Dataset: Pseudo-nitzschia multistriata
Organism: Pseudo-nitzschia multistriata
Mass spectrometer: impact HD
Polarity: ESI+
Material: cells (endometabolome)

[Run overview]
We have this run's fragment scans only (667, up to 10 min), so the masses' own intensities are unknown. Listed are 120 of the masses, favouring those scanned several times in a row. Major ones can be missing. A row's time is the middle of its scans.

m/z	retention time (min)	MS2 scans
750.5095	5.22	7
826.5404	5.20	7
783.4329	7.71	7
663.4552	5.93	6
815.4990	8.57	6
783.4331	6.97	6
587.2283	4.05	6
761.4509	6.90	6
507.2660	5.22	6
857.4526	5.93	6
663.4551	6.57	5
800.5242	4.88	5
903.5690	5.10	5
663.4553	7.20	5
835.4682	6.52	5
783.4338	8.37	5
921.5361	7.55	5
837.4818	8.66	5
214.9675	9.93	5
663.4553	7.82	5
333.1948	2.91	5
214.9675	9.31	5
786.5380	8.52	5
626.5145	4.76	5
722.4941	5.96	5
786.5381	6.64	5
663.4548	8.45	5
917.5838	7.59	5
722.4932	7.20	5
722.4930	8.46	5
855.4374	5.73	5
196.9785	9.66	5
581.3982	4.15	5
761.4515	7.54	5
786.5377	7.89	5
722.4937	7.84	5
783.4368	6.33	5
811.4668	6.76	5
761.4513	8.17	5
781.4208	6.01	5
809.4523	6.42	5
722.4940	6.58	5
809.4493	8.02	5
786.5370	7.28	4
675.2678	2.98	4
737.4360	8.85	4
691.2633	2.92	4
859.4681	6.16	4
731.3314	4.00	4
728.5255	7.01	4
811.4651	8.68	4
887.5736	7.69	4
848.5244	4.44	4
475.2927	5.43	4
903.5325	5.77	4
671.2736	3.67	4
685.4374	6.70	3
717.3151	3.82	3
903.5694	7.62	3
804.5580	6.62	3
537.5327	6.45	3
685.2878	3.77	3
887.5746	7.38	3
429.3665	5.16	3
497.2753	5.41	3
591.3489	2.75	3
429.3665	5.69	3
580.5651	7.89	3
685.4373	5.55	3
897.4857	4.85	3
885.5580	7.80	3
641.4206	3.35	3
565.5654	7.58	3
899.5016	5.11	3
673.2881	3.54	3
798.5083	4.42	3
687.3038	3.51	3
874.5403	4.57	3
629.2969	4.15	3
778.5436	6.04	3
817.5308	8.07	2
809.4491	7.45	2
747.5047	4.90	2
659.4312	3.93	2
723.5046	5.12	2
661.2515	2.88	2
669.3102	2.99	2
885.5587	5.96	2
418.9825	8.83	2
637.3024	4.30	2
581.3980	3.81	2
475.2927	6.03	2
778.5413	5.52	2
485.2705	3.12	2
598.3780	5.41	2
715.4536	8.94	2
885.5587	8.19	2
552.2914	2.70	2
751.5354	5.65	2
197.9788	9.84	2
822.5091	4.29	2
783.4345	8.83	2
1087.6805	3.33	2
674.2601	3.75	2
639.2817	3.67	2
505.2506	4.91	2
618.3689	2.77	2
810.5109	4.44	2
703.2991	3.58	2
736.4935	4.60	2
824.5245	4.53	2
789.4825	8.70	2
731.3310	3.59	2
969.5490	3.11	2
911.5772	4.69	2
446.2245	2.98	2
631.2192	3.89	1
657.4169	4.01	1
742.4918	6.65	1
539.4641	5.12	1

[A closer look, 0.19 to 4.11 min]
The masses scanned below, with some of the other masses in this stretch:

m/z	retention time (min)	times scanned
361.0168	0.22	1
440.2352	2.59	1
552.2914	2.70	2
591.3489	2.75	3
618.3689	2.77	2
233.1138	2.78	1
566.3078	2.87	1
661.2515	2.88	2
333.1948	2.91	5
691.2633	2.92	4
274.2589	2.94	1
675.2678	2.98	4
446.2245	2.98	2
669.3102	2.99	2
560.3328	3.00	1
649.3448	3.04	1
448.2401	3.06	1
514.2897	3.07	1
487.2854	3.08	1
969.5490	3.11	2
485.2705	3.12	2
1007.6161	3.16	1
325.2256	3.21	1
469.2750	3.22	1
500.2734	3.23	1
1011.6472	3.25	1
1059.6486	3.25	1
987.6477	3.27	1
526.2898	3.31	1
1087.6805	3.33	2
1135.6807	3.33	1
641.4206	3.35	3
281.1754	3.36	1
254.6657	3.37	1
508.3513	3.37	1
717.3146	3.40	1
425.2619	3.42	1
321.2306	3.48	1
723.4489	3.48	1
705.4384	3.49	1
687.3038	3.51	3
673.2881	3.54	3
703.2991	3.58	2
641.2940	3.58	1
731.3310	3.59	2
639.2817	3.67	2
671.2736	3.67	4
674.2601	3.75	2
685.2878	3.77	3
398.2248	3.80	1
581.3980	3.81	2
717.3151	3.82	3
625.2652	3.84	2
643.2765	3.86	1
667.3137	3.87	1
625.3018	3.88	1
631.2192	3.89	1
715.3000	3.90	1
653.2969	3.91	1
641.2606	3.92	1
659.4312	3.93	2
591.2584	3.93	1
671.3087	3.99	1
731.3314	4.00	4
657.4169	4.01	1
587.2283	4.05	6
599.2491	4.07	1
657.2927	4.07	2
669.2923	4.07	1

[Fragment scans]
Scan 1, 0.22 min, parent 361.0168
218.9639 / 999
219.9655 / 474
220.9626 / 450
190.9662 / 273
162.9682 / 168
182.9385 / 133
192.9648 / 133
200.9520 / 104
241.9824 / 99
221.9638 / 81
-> Likely inorganic or metal-containing ion. Confidence 0.80.

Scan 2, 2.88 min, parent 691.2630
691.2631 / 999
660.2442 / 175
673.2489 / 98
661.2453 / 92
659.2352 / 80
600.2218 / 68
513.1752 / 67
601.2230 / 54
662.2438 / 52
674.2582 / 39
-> Losses from the precursor: CH4O to 659.2352. No confident formula. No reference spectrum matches.

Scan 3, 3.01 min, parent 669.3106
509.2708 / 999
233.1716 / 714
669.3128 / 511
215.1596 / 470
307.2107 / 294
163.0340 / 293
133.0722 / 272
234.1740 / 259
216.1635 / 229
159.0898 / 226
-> Ion formula probably C31H50NaO14+. A better scan would help confirm this. Some main peaks are unassigned, so the spectrum may be mixed.

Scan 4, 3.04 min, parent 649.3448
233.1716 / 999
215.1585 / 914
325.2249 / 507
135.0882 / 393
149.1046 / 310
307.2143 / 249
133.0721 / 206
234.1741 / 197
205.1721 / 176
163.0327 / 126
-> No confident formula. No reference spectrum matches.

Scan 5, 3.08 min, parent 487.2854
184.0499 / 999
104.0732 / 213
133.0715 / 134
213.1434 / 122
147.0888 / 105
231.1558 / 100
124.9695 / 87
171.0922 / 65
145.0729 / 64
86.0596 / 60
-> Small ions: 171.0922 C11H11N2+, 86.0596 C4H8NO+. No confident formula. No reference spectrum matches.

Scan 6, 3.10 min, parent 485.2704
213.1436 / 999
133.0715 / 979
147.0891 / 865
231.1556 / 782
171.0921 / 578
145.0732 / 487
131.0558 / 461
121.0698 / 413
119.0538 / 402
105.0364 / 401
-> Small ions: 171.0921 C11H11N2+. No confident formula. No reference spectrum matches.

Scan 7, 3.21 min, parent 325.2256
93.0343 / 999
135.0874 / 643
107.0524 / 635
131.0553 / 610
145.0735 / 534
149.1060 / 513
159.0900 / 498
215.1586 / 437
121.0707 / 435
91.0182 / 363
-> No confident formula. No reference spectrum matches.

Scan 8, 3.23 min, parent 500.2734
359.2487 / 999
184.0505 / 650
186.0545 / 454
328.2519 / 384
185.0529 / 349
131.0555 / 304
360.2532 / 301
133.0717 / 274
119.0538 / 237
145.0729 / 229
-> No confident formula. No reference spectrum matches.

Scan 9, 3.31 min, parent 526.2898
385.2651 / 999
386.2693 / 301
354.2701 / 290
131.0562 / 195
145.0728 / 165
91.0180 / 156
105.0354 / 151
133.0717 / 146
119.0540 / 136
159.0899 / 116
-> No confident formula. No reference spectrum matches.

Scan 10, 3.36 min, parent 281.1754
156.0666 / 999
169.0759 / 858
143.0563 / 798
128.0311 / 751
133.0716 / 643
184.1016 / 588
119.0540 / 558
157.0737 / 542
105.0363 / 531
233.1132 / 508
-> No confident formula. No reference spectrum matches.

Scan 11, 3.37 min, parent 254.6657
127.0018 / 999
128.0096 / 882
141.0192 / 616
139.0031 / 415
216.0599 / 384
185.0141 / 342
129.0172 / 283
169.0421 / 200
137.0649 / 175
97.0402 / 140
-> No confident formula. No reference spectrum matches.

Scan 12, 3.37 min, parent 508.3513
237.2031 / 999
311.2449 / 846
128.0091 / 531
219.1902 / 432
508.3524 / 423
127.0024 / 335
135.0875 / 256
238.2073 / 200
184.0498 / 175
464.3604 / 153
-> Losses from the precursor: CO2 to 464.3604. Small ions: 127.0024 C5H3O4+. No confident formula. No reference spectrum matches.

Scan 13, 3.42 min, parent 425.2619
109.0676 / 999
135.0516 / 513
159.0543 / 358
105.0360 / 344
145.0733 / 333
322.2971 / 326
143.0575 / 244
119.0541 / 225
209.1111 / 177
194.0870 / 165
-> No confident formula. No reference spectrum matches.

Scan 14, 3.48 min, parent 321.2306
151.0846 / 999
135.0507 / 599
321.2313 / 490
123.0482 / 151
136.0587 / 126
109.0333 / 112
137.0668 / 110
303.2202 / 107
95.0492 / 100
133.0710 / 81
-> Losses from the precursor: H2O to 303.2202. Small ions: 95.0492 C6H7O+. No confident formula. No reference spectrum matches.

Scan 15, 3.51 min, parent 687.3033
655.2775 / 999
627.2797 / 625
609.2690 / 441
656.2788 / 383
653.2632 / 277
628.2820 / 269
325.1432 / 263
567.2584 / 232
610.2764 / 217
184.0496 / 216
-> Ion formula probably C37H43N4O9+. Confidence 0.65.
Assigned peaks: 325.1432 C20H21O4+ | 609.2690 C35H37N4O6+ (C2H6O3 lost) | 610.2764 C32H40N3O9+ (C5H3N lost) | 627.2797 C35H39N4O7+ (C2H4O2 lost) | 655.2775 C36H39N4O8+ (CH4O lost)

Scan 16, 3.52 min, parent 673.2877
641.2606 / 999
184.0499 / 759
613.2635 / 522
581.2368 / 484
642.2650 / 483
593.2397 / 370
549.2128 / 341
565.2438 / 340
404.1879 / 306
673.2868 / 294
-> Likely formula C36H40N4O9 ([M+H]+, ion C36H41N4O9+). Confidence 0.79.
Assigned peaks: 404.1879 C28H24N2O+• | 549.2128 C31H33O9+ (C5H8N4 lost) | 581.2368 C30H35N3O9+• | 593.2397 C34H33N4O6+ | 641.2606 C35H37N4O8+ (CH4O lost) | 673.2868 C36H41N4O9+ (precursor)

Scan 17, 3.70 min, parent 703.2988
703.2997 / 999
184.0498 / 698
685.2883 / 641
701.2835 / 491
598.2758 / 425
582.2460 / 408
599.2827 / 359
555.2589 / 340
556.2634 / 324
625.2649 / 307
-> Likely formula C37H42N4O10 ([M+H]+, ion C37H43N4O10+). Confidence 0.71.
Ranked candidates for C37H42N4O10 [M+H]+: CCC1c2cc3[nH]c(c(C(=O)C(=O)OC)c4nc(cc5[nH]c(cc(n2)C1C)c(C(C)=O)c5C)C(C)(O)C4(O)CCC(=O)OC)c(C(=O)OC)c3C (12%) | CCC1(O)c2cc3[nH]c(c(C(=O)C(=O)OC)c4nc(cc5[nH]c(cc(n2)C1(C)O)c(C(C)=O)c5C)C(C)C4CCC(=O)OC)c(C(=O)OC)c3C (8%) | something else (80%)
Assigned peaks: 598.2758 C31H40N3O9+ (C6H3NO lost) | 625.2649 C35H37N4O7+ (C2H6O3 lost) | 685.2883 C37H41N4O9+ (H2O lost) | 703.2997 C37H43N4O10+ (precursor)

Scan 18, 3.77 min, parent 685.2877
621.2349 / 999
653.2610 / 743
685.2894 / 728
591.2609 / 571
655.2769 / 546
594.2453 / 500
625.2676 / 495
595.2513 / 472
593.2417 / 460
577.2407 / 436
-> Likely formula C37H40N4O9 ([M+H]+, ion C37H41N4O9+). A better scan would help confirm this. Confidence 0.72.
Assigned peaks: 577.2407 C31H35N3O8+• | 593.2417 C36H35NO7+• | 594.2453 C31H36N3O9+ (C6H5N lost) | 595.2513 C31H37N3O9+• | 621.2349 C35H33N4O7+ | 653.2610 C36H37N4O8+ (CH4O lost) | 655.2769 C36H39N4O8+ (CH2O lost) | 685.2894 C37H41N4O9+ (precursor)

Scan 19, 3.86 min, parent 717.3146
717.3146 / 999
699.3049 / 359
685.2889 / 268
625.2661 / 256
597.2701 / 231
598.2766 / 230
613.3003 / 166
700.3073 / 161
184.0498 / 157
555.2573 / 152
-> Losses from the precursor: CH4O to 685.2889. Formula candidates: C38H45N4O10+ 0.30. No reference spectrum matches.

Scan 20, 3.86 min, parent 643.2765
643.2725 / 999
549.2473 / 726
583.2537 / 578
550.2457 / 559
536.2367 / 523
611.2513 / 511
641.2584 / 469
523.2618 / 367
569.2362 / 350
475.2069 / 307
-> Losses from the precursor: C2H4O2 to 583.2537. No confident formula. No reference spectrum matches.

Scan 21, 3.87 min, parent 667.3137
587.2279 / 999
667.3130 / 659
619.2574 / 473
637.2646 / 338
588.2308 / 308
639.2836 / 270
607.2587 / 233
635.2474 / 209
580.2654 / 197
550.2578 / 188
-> Ion formula probably C38H43N4O7+. A better scan would help confirm this. Confidence 0.77.
Assigned peaks: 550.2578 C35H36NO5+ (C3H7N3O2 lost) | 587.2279 C35H31N4O5+ | 637.2646 C36H37N4O7+ (C2H6 lost) | 667.3130 C38H43N4O7+ (precursor)

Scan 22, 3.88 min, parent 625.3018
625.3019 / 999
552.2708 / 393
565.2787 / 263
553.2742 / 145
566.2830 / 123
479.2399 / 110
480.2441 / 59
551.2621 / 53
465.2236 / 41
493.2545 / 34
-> Ion formula probably C36H41N4O6+. A better scan would help confirm this.

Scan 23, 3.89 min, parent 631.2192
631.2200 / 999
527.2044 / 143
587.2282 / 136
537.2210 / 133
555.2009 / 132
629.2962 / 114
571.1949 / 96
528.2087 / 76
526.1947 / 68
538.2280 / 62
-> Likely formula C36H30N4O7 ([M+H]+, ion C36H31N4O7+).

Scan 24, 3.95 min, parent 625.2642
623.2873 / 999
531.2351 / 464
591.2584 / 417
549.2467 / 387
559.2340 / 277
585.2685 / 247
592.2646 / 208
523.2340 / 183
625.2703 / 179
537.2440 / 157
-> Ion formula probably C35H37N4O7+. A better scan would help confirm this.

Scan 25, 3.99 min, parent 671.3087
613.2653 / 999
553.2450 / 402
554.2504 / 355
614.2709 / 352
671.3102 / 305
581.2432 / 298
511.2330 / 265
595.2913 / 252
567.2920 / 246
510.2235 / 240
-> Ion formula probably C37H43N4O8+. A better scan would help confirm this. Confidence 0.80.
Assigned peaks: 510.2235 C27H32N3O7+ (C10H11NO lost) | 553.2450 C32H33N4O5+ (C5H10O3 lost) | 554.2504 C29H36N3O8+ (C8H7N lost) | 595.2913 C35H39N4O5+ (C2H4O3 lost) | 613.2653 C34H37N4O7+ (C3H6O lost) | 671.3102 C37H43N4O8+ (precursor)

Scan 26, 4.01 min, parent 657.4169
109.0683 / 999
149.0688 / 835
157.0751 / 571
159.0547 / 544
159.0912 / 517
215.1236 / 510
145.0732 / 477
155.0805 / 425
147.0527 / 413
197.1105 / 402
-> Small ions: 159.0912 C10H11N2+. No confident formula. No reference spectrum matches.

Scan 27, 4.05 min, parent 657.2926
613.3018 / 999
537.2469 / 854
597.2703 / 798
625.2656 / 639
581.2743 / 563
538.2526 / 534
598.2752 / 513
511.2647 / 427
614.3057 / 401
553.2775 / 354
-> Ion formula probably C36H41N4O8+. Another ion of the same compound would help confirm this. Confidence 0.56.
Assigned peaks: 581.2743 C34H37N4O5+ (C2H4O3 lost) | 597.2703 C34H37N4O6+ (C2H4O2 lost) | 613.3018 C35H41N4O6+ (CO2 lost) | 625.2656 C35H37N4O7+ (CH4O lost)

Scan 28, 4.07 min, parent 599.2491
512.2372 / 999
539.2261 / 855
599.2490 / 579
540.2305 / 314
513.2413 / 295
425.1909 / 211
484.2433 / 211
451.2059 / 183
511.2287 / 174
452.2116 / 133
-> Losses from the precursor: C2H4O2 to 539.2261. No confident formula. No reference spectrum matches.

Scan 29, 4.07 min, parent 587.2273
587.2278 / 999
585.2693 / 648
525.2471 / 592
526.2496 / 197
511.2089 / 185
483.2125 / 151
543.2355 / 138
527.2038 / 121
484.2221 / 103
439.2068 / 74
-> Losses from the precursor: CO2 to 543.2355, C2H4O2 to 527.2038. No confident formula. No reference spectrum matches.

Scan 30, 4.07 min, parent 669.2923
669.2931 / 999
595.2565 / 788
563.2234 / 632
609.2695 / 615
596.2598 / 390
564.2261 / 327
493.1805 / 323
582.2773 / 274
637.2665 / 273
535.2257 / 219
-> Losses from the precursor: CH4O to 637.2665, C2H4O2 to 609.2695. No confident formula. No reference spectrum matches.

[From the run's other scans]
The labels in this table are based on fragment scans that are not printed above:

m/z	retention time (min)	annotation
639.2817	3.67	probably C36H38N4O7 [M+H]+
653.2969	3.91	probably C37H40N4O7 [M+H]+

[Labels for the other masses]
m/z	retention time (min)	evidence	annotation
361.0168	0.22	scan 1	probably an inorganic or metal-containing ion
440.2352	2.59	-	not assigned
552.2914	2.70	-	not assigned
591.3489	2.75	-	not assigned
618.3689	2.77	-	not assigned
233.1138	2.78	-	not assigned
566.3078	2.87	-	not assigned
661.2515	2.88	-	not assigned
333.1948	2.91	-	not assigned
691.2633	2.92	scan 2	not assigned
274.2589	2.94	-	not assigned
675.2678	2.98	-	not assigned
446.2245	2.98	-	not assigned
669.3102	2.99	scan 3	tentatively C31H50NaO14+ (the spectrum may be mixed)
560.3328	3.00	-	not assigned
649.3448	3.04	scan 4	not assigned
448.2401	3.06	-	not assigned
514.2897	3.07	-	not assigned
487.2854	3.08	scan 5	not assigned
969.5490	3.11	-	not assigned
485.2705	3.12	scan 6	not assigned
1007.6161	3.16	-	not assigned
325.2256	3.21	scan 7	not assigned
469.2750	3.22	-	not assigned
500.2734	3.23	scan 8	not assigned
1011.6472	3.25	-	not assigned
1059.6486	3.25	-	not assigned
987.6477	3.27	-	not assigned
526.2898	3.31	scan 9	not assigned
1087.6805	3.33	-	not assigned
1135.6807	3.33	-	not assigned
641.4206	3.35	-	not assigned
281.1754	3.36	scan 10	not assigned
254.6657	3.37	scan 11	not assigned
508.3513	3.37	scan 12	not assigned
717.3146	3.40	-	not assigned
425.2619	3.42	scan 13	not assigned
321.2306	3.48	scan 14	not assigned
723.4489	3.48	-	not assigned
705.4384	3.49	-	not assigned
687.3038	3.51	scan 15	tentatively C37H43N4O9+
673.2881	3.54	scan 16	probably C36H40N4O9 [M+H]+
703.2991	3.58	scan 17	probably C37H42N4O10 [M+H]+
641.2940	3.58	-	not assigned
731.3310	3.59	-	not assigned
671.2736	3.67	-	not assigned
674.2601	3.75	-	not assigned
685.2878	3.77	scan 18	probably C37H40N4O9 [M+H]+
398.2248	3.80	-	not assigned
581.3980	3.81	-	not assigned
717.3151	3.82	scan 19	not assigned
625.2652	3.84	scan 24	tentatively C35H37N4O7+
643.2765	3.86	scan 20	not assigned
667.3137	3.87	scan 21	tentatively C38H43N4O7+
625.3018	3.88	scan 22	tentatively C36H41N4O6+
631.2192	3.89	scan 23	probably C36H30N4O7 [M+H]+
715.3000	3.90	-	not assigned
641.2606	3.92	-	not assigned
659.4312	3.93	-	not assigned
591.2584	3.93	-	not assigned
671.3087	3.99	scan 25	tentatively C37H43N4O8+
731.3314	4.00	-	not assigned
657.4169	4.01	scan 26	not assigned
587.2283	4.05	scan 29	not assigned
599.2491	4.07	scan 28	not assigned
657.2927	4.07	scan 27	tentatively C36H41N4O8+
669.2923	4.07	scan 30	not assigned